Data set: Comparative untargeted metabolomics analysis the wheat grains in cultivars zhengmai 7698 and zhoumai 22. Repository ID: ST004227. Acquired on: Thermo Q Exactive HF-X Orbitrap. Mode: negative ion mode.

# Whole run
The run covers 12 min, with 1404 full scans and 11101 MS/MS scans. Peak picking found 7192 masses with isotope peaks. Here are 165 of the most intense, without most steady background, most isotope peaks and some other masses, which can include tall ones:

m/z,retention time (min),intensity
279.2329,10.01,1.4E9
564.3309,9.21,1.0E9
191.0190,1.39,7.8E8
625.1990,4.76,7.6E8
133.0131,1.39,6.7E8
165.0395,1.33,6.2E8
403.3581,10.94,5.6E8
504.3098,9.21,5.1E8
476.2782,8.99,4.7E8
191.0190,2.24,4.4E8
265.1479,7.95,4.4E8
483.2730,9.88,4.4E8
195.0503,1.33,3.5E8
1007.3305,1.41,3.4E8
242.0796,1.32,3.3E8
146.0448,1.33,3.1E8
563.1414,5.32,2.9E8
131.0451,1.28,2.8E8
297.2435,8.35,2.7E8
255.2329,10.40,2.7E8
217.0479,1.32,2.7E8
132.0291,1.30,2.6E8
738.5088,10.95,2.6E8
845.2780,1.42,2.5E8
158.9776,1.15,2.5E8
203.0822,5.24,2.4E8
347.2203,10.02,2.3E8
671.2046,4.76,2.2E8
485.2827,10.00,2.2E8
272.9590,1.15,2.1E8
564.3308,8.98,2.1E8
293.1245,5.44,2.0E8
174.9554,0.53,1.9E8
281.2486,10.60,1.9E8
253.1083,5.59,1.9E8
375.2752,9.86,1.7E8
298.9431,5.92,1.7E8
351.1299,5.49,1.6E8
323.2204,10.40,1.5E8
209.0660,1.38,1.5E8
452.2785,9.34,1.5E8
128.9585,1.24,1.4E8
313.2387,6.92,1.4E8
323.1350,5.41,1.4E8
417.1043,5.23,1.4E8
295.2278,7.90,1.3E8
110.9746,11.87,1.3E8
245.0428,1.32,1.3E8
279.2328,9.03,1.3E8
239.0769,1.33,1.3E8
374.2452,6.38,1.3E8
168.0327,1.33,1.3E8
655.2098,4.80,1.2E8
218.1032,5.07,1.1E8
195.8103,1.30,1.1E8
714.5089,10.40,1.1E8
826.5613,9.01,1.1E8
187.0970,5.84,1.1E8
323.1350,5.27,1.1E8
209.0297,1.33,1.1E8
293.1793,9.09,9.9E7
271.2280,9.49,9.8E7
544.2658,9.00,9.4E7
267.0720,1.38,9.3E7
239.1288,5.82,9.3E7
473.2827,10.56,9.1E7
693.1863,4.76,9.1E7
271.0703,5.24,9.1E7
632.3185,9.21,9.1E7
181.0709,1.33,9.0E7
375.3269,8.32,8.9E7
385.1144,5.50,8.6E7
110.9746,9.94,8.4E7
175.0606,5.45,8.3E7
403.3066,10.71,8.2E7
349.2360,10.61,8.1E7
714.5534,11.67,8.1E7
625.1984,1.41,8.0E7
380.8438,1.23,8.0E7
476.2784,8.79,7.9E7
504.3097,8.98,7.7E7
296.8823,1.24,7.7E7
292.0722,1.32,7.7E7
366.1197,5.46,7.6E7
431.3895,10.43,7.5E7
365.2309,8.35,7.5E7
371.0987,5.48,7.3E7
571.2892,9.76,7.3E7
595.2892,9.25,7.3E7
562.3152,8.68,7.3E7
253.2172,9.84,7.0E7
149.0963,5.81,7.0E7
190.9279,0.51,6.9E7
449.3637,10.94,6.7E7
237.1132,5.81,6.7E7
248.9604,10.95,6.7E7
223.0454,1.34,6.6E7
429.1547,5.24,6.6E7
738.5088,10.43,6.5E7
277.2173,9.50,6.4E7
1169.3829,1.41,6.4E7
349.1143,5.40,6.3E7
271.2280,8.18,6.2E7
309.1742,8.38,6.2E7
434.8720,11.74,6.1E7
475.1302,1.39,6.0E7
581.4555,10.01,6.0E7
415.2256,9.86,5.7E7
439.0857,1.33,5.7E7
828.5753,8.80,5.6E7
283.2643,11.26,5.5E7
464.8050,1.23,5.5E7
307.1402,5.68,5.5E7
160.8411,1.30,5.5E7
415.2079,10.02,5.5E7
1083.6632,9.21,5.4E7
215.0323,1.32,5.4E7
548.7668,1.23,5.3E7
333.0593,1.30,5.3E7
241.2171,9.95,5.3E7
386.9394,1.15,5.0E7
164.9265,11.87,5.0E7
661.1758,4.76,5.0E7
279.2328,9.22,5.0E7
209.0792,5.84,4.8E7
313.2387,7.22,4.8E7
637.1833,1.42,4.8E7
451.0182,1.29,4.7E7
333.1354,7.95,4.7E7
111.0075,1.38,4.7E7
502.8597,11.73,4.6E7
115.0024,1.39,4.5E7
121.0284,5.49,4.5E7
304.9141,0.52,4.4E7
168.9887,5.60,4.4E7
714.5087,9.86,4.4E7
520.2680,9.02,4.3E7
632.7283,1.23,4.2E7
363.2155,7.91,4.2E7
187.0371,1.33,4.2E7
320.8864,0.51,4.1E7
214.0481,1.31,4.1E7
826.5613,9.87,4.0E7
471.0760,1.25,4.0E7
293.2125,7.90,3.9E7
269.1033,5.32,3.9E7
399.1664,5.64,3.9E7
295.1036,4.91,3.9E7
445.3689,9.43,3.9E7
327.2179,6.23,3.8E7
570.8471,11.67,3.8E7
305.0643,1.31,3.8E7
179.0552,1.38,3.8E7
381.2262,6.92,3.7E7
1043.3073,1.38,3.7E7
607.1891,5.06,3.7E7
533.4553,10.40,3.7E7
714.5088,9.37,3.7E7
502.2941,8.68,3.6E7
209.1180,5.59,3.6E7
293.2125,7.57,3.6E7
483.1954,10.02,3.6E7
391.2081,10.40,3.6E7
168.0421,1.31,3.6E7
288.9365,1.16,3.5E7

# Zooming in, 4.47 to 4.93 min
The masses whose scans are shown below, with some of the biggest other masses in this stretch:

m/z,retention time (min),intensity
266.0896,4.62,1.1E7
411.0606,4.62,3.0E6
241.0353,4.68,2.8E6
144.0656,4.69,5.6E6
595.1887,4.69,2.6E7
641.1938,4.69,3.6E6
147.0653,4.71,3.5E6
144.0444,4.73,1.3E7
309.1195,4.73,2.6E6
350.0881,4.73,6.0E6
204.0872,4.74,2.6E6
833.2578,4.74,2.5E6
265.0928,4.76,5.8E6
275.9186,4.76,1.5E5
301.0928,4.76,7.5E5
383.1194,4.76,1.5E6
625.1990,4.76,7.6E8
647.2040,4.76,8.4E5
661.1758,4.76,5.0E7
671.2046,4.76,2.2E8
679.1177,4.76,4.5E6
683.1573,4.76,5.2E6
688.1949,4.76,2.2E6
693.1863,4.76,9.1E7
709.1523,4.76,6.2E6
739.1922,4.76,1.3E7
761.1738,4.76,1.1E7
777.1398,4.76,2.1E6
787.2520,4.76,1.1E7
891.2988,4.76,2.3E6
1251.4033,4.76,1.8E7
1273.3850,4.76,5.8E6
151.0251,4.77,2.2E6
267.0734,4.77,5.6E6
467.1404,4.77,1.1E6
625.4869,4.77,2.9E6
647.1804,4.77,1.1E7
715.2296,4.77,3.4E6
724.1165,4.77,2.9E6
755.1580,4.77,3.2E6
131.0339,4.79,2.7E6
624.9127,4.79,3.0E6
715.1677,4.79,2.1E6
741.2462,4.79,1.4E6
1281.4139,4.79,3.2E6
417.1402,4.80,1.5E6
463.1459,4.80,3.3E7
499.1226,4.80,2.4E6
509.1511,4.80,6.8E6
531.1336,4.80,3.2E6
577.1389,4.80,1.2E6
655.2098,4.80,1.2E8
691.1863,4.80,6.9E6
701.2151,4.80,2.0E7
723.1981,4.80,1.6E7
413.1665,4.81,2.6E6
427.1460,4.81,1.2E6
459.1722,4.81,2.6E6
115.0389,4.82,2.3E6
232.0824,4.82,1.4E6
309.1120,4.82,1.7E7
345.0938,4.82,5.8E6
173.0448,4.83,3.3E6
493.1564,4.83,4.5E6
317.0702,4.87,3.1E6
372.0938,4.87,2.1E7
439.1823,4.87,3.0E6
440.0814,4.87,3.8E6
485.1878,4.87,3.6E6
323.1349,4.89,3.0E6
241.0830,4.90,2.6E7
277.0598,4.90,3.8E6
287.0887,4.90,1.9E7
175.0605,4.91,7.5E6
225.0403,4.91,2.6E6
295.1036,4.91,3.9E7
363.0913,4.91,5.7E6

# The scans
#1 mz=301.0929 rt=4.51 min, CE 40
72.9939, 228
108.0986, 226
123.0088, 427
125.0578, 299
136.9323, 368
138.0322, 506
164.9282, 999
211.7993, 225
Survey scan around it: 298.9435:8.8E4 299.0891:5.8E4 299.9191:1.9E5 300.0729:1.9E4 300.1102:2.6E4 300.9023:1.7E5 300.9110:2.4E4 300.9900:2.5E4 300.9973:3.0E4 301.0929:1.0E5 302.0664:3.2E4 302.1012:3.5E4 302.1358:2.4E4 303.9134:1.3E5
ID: Ion formula probably C13H17O8-. This scan alone may not settle the call. The spectrum may be mixed.

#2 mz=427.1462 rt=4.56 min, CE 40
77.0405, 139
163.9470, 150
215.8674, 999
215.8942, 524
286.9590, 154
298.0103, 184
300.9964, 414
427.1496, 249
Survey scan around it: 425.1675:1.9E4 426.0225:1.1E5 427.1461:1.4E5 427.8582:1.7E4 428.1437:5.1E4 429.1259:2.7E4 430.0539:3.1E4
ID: Ion formula probably C16H27O13-. This scan alone may not settle the call. Some main peaks are unassigned, so the spectrum may be mixed.

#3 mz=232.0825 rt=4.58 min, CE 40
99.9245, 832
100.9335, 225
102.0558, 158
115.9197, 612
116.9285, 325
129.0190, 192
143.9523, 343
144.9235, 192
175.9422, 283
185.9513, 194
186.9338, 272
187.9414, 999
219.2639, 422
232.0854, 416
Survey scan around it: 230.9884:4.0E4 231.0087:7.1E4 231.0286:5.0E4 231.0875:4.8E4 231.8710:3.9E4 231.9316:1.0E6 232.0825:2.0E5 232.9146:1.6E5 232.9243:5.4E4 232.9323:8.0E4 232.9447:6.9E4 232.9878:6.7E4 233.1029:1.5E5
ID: Reads as inorganic or metal-containing ion. The spectrum may be mixed.

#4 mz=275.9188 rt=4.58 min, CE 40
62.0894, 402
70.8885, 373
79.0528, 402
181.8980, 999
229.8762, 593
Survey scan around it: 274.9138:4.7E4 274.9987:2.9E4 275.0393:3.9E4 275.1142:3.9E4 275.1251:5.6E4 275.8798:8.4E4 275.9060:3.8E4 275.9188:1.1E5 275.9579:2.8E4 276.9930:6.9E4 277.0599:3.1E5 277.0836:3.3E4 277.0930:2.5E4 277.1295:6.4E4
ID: Reads as inorganic or metal-containing ion. The spectrum may be mixed.

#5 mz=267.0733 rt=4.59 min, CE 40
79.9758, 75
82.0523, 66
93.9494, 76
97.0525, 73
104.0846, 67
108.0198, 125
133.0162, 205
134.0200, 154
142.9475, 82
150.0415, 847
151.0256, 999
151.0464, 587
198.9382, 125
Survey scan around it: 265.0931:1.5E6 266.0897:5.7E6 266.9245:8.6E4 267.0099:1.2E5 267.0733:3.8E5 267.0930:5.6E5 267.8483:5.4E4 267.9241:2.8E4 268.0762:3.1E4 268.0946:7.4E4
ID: Ion formula probably C10H11N4O5-. The spectrum may be mixed.
Annotated peaks: 151.0256 C5H3N4O2-; 150.0415 C7H6N2O2-•; 108.0198 C4H2N3O-

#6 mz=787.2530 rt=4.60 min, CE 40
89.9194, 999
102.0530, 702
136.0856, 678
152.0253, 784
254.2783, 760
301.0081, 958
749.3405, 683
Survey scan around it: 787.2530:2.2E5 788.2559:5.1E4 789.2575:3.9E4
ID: Ion formula probably C31H47O23-. This scan alone may not settle the call. Some main peaks are unassigned, so the spectrum may be mixed.

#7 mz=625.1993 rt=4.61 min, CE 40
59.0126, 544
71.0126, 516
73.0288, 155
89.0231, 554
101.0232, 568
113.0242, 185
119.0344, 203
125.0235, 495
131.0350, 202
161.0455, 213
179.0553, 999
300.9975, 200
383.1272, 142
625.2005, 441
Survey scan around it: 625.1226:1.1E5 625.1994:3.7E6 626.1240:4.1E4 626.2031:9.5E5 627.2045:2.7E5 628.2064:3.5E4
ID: Tentatively COc1ccc(OC2OC(COC3OC(COC4OC(CO)C(O)C(O)C4O)C(O)C(O)C3O)C(O)C(O)C2O)cc1O or a related isomer (C25H38O18, [M-H]-).
Annotated peaks: 625.2005 precursor; 179.0553 C6H11O6-; 125.0235 C6H5O3-; 119.0344 C4H7O4-; 113.0242 C5H5O3-; 101.0232 C4H5O3-; 89.0231 C3H5O3-; 73.0288 C3H5O2-; 71.0126 C3H3O2-; 59.0126 C2H3O2-

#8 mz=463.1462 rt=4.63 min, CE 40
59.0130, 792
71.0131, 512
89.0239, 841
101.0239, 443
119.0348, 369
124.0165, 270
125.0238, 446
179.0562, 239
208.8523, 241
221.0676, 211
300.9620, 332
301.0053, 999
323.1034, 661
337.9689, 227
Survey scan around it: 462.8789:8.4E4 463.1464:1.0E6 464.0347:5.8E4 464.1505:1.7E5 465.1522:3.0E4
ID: Ion formula probably C19H27O13-.

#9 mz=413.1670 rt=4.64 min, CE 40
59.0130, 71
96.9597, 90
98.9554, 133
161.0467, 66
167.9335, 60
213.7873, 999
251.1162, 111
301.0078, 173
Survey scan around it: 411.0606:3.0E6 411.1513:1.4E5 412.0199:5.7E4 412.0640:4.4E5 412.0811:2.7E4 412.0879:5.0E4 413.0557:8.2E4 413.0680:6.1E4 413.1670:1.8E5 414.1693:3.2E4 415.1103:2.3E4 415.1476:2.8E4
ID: Composition C16H29O12-; not identified further. This scan alone may not settle the call. Some main peaks are unassigned, so the spectrum may be mixed.

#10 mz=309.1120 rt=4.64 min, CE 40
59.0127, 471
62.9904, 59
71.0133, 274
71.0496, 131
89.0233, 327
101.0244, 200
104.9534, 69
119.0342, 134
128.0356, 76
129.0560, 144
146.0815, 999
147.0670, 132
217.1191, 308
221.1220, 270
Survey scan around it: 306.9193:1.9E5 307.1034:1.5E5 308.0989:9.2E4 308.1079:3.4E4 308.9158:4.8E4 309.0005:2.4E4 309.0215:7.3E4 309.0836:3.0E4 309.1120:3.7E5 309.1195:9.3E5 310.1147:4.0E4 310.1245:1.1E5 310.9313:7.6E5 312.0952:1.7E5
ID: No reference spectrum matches. No confident formula. The spectrum may be mixed.

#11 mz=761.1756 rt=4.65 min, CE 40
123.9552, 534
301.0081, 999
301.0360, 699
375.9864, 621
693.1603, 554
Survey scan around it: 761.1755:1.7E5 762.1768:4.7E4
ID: Ion formula probably C29H36F3O20-. This ion alone may not settle the call.

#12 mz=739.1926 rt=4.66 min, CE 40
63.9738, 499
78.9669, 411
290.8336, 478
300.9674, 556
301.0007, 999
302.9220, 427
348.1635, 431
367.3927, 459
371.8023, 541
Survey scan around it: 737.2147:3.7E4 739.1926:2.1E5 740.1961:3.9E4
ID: Appears at about the same time as scan 7, and the two masses fit one molecule, C25H38O18, as [M-H]- there and [M+CF3COO]- here. The ion is then C27H38F3O20-.

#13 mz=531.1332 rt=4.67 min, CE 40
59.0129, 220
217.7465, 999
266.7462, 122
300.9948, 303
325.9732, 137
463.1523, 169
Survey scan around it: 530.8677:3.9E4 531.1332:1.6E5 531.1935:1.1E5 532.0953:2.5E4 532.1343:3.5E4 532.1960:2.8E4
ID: Appears at about the same time as scan 8, and the two masses fit one molecule, C19H28O13, as [M-H]- there and [M-H+HCOONa]- here. That would make the ion C20H28NaO15-.

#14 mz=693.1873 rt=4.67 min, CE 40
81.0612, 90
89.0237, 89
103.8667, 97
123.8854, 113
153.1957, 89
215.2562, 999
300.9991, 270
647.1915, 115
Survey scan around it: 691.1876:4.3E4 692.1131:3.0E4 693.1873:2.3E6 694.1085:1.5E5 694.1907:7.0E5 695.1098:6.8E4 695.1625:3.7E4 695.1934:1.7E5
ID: Comes out with scan 7, and together they fit one molecule, C25H38O18, as [M-H]- there and [M-H+HCOONa]- here. That would make the ion C26H38NaO20-.

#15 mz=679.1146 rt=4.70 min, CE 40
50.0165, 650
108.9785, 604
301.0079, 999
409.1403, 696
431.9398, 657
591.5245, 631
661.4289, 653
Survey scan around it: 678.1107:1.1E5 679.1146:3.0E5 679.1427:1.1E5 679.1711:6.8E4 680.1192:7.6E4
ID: Reads as inorganic or metal-containing ion. This scan alone may not settle the call.

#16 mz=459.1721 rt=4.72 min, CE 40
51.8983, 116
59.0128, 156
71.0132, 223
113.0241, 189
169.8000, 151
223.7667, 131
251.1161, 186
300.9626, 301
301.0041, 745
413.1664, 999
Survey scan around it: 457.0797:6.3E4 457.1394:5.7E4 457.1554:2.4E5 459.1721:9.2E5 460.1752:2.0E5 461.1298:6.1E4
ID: Ion formula probably C17H31O14-. This scan alone may not settle the call.

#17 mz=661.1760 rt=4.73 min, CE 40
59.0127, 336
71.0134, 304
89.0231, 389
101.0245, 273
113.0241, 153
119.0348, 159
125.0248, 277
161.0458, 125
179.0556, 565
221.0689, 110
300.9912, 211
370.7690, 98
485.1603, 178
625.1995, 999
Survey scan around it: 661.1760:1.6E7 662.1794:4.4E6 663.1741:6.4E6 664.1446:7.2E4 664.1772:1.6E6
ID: Comes out with scan 7, and together they fit one molecule, C25H38O18, as [M-H]- there and [M+Cl]- here. The ion is then C25H38ClO18-.
Annotated peaks: 179.0556 C6H11O6-; 119.0348 C4H7O4-; 113.0241 C5H5O3-; 101.0245 C4H5O3-; 89.0231 C3H5O3-; 71.0134 C3H3O2-; 59.0127 C2H3O2-

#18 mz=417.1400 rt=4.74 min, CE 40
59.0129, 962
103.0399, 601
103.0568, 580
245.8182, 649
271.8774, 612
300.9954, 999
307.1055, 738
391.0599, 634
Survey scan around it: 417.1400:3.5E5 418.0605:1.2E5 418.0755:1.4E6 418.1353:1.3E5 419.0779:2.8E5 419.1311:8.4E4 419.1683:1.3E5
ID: Composition C18H25O11-; not identified further. This scan alone may not settle the call. Some main peaks are unassigned, so the spectrum may be mixed.

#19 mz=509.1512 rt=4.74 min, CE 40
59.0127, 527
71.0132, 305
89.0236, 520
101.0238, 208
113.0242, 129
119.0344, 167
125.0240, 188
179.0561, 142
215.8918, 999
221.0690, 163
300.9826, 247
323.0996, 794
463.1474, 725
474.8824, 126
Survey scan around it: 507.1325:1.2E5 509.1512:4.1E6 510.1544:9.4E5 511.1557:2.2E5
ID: Comes out with scan 8, and the two masses fit one molecule, C19H28O13, as [M-H]- there and [M+HCOO]- here. So this ion is probably C20H29O15-.

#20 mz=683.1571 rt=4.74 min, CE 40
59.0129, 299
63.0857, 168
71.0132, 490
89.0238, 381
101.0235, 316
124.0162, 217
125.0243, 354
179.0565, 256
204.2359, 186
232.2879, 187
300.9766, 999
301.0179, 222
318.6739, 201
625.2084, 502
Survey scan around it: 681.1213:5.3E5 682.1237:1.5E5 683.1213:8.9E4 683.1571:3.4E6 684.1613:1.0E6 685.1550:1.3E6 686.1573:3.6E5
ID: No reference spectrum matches. No confident formula.

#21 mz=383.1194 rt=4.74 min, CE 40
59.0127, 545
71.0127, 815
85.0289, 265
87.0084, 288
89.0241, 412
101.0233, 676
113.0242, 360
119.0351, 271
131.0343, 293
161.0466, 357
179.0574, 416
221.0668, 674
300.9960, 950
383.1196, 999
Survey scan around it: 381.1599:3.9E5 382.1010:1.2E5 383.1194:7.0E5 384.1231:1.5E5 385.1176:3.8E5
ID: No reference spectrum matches. No confident formula. Losses from the precursor: C12H20O10 to 59.0127.

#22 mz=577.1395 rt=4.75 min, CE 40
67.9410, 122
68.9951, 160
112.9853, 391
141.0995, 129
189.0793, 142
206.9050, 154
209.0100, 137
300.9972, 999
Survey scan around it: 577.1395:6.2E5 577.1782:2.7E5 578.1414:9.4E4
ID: Comes out with scan 8, and together they fit one molecule, C19H28O13, as [M-H]- there and [M+CF3COO]- here. That would make the ion C21H28F3O15-.
Annotated peaks: 112.9853 C2F3O2-; 68.9951 CF3-

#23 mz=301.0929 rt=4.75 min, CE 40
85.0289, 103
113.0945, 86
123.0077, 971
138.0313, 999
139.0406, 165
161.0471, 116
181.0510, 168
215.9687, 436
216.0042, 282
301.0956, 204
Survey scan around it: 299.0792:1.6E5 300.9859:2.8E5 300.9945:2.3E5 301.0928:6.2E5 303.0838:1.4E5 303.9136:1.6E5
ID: Tentatively Tachioside, COc1cc(OC2OC(CO)C(O)C(O)C2O)ccc1O or a related isomer (C13H18O8, [M-H]-). Class: Organooxygen compounds.
Possible structures for C13H18O8 [M-H]- (probability): Tachioside, COc1cc(OC2OC(CO)C(O)C(O)C2O)ccc1O (18%); Methoxybenzenediol + O-Hex, COc1cc(O)ccc1OC1OC(CO)C(O)C(O)C1O (5%); something else (77%)
Annotated peaks: 138.0313 C7H6O3-•; 85.0289 C4H5O2-

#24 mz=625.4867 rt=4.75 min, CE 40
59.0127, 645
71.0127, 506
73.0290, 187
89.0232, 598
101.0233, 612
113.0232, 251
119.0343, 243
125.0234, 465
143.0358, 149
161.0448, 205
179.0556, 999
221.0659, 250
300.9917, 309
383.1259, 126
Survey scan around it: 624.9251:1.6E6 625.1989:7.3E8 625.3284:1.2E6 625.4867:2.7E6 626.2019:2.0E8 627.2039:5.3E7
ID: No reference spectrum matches. No confident formula. The spectrum may be mixed.

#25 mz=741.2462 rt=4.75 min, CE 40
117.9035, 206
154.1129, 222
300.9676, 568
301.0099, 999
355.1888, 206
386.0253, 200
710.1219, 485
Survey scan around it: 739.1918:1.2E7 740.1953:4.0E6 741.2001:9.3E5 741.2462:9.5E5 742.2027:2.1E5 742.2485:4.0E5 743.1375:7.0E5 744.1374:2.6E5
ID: Ion formula probably C30H45O21-. This ion alone may not settle the call. Some main peaks are unassigned, so the spectrum may be mixed.

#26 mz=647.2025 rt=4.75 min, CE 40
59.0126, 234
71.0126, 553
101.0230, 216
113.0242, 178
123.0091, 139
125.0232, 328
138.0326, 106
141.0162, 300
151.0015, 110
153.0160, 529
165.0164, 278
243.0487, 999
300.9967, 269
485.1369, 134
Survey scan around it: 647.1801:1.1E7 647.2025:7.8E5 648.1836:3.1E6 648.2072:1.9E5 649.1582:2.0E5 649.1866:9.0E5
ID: Ion formula probably C24H39O20-. The spectrum may be mixed.
Annotated peaks: 243.0487 C10H11O7-; 125.0232 C6H5O3-; 113.0242 C5H5O3-; 101.0230 C4H5O3-; 71.0126 C3H3O2-; 59.0126 C2H3O2-

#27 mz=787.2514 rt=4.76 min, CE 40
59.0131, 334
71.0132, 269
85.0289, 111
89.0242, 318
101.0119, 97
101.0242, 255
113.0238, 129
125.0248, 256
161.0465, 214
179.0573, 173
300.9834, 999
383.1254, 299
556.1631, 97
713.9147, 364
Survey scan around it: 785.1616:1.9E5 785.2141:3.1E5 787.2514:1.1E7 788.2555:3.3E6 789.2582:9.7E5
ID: Ion formula probably C31H47O23-.

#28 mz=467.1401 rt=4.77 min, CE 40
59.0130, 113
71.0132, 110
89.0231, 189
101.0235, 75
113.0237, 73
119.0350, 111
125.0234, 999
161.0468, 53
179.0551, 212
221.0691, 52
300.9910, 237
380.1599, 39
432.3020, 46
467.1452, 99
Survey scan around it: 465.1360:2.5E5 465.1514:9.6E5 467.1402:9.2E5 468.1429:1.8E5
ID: Ion C18H27O14-, likely [M-H]- of C18H28O14; structure open.
Annotated peaks: 179.0551 C6H11O6-; 125.0234 C6H5O3-; 119.0350 C4H7O4-; 113.0237 C5H5O3-; 101.0235 C4H5O3-; 89.0231 C3H5O3-; 71.0132 C3H3O2-; 59.0130 C2H3O2-

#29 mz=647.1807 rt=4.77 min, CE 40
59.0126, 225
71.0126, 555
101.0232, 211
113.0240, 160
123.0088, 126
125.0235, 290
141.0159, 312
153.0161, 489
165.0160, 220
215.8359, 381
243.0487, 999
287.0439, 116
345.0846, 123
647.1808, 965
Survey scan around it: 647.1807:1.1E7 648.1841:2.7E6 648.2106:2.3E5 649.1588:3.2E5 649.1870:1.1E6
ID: Appears at about the same time as scan 7, and together they fit one molecule, C25H38O18, as [M-H]- there and [M+Na-2H]- here. Going by this scan only: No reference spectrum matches. No confident formula.

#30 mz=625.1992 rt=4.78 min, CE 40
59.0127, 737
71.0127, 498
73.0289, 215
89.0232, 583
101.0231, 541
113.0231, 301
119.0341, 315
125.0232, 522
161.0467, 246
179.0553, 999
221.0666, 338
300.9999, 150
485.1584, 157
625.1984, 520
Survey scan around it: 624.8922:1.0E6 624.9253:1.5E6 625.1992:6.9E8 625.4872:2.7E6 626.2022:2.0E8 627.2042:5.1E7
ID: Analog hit: 3-[4-(beta-D-Glucopyranosyloxy)-3,5-dimethoxyphenyl]-2-propen-1-yl beta-D-glucopyranoside | COc1cc(C=CCOC2OC(CO)C(O)C(O)C2O)cc(OC)c1OC1OC(CO)C(O)C(O)C1O | [M+HCOO]- | delta +46.0055 | +CH2O2. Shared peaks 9, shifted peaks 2. Likely C24H36O16, observed as [M+HCOO]-. The formula is firmer than the structure.
Annotated peaks: 625.1984 precursor; 179.0553 C6H11O6-; 125.0232 C6H5O3-; 119.0341 C4H7O4-; 113.0231 C5H5O3-; 101.0231 C4H5O3-; 89.0232 C3H5O3-; 73.0289 C3H5O2-; 71.0127 C3H3O2-; 59.0127 C2H3O2-

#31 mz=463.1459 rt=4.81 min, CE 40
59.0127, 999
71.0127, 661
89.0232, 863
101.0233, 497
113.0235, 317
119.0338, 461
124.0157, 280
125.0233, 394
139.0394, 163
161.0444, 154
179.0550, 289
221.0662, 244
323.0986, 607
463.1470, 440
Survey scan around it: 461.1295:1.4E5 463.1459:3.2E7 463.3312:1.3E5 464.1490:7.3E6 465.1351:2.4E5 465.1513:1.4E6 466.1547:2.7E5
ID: Elutes with scan 18, and the two masses fit one molecule, C18H26O11, as [M-H]- there and [M+HCOO]- here. So this ion is probably C19H27O13-.
Annotated peaks: 463.1470 precursor; 179.0550 C6H11O6-; 161.0444 C6H9O5-; 139.0394 C7H7O3-; 125.0233 C6H5O3-; 119.0338 C4H7O4-; 113.0235 C5H5O3-; 101.0233 C4H5O3-; 89.0232 C3H5O3-; 71.0127 C3H3O2-; 59.0127 C2H3O2-

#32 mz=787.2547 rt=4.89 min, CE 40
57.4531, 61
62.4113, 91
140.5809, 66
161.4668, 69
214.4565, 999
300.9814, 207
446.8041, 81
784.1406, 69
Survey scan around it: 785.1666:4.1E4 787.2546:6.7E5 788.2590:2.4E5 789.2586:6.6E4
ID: Ion formula probably C31H47O23-. This scan alone may not settle the call. Some main peaks are unassigned, so the spectrum may be mixed.

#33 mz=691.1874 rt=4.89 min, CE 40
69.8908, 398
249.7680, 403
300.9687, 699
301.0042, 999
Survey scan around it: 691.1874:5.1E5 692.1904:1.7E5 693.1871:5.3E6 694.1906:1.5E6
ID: Ion formula probably C26H40ClO19-. This ion alone may not settle the call.

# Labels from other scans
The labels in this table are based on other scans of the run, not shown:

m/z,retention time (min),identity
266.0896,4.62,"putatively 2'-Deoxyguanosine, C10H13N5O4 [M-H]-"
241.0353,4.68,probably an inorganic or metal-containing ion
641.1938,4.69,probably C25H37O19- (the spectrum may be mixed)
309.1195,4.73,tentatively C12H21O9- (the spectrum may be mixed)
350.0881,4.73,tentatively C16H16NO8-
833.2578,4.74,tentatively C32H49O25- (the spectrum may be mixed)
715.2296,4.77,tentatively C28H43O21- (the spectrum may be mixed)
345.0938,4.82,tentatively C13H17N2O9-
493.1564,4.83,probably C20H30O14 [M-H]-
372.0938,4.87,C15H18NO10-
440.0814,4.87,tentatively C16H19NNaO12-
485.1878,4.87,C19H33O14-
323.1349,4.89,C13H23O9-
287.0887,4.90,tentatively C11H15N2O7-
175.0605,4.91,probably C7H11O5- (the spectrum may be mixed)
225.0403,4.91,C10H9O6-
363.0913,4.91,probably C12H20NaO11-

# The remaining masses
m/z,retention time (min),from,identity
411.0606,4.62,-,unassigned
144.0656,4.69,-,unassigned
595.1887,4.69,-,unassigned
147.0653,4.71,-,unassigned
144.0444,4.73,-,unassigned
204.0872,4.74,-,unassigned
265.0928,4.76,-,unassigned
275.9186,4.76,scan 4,probably an inorganic or metal-containing ion
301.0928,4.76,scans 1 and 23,"tentatively Tachioside or an isomer, C13H18O8 [M-H]-"
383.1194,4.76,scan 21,unassigned
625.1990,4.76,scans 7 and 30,"tentatively COc1ccc(OC2OC(COC3OC(COC4OC(CO)C(O)C(O)C4O)C(O)C(O)C3O)C(O)C(O)C2O)cc1O or an isomer, C25H38O18 [M-H]-"
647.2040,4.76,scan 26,tentatively C24H39O20- (the spectrum may be mixed)
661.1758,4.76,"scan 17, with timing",probably [M+Cl]- of the molecule that gives 625.1990 (C25H38O18)
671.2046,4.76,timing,probably [M+HCOO]- of the molecule that gives 625.1990 (C25H38O18)
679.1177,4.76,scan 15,probably an inorganic or metal-containing ion
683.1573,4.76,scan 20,unassigned
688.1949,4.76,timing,probably [M+NO3]- of the molecule that gives 625.1990 (C25H38O18)
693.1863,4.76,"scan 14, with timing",probably [M-H+HCOONa]- of the molecule that gives 625.1990 (C25H38O18)
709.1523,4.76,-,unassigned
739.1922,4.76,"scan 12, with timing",probably [M+CF3COO]- of the molecule that gives 625.1990 (C25H38O18)
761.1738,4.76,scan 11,tentatively C29H36F3O20-
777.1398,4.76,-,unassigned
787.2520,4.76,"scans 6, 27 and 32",tentatively C31H47O23- (the spectrum may be mixed)
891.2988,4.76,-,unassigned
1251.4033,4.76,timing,probably [2M-H]- of the molecule that gives 625.1990 (C25H38O18)
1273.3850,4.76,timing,probably [2M+Na-2H]- of the molecule that gives 625.1990 (C25H38O18)
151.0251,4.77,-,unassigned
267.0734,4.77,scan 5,tentatively C10H11N4O5- (the spectrum may be mixed)
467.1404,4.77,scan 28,probably C18H28O14 [M-H]-
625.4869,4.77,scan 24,unassigned
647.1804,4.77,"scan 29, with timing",probably [M+Na-2H]- of the molecule that gives 625.1990 (C25H38O18)
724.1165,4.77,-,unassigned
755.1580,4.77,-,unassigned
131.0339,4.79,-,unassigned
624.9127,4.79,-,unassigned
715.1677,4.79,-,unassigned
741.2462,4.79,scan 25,tentatively C30H45O21- (the spectrum may be mixed)
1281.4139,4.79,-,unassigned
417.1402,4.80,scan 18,probably C18H25O11- (the spectrum may be mixed)
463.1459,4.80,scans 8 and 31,"tentatively C19H27O13-, which with 509.1511, 499.1226, 531.1336 and 577.1389 fits [M-H]- of C19H28O13"
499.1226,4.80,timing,probably [M+Cl]- of the molecule that gives 463.1459 (tentatively C19H28O13)
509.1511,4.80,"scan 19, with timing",probably [M+HCOO]- of the molecule that gives 463.1459 (tentatively C19H28O13)
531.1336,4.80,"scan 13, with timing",probably [M-H+HCOONa]- of the molecule that gives 463.1459 (tentatively C19H28O13)
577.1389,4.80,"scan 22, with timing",probably [M+CF3COO]- of the molecule that gives 463.1459 (tentatively C19H28O13)
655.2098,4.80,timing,probably [M-H]- of the molecule that gives 691.1863 (tentatively C26H40O19)
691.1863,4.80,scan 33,"tentatively C26H40ClO19-, which with 655.2098, 701.2151 and 723.1981 fits [M+Cl]- of C26H40O19"
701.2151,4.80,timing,probably [M+HCOO]- of the molecule that gives 691.1863 (tentatively C26H40O19)
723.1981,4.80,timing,probably [M-H+HCOONa]- of the molecule that gives 691.1863 (tentatively C26H40O19)
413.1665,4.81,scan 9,probably C16H29O12- (the spectrum may be mixed)
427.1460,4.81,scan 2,tentatively C16H27O13- (the spectrum may be mixed)
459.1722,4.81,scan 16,tentatively C17H31O14-
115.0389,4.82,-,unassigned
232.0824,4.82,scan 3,probably an inorganic or metal-containing ion
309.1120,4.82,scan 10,unassigned
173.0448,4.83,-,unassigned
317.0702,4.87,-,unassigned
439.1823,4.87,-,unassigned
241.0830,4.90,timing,probably [M-H]- of the molecule that gives 287.0887 (tentatively C10H14N2O5)
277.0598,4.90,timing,probably [M+Cl]- of the molecule that gives 287.0887 (tentatively C10H14N2O5)
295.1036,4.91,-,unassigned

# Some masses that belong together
- At 4.76 min, 9 masses probably come from one molecule, tentatively COc1ccc(OC2OC(COC3OC(COC4OC(CO)C(O)C(O)C4O)C(O)C(O)C3O)C(O)C(O)C2O)cc1O or an isomer (C25H38O18): 625.1990 [M-H]-, 671.2046 [M+HCOO]-, 661.1758 [M+Cl]-, 688.1949 [M+NO3]-, 647.1804 [M+Na-2H]-, 693.1863 [M-H+HCOONa]-, 739.1922 [M+CF3COO]-, 1251.4033 [2M-H]- and 1273.3850 [2M+Na-2H]-.
- At 4.80 min, 5 masses probably come from one molecule, C19H28O13: 463.1459 [M-H]-, 509.1511 [M+HCOO]-, 499.1226 [M+Cl]-, 531.1336 [M-H+HCOONa]- and 577.1389 [M+CF3COO]-.
- At 4.80 min, 4 masses probably come from one molecule, C26H40O19: 691.1863 [M+Cl]-, 655.2098 [M-H]-, 701.2151 [M+HCOO]- and 723.1981 [M-H+HCOONa]-.
- At 4.90 min, 3 masses probably come from one molecule, C10H14N2O5: 287.0887 [M+HCOO]-, 241.0830 [M-H]- and 277.0598 [M+Cl]-.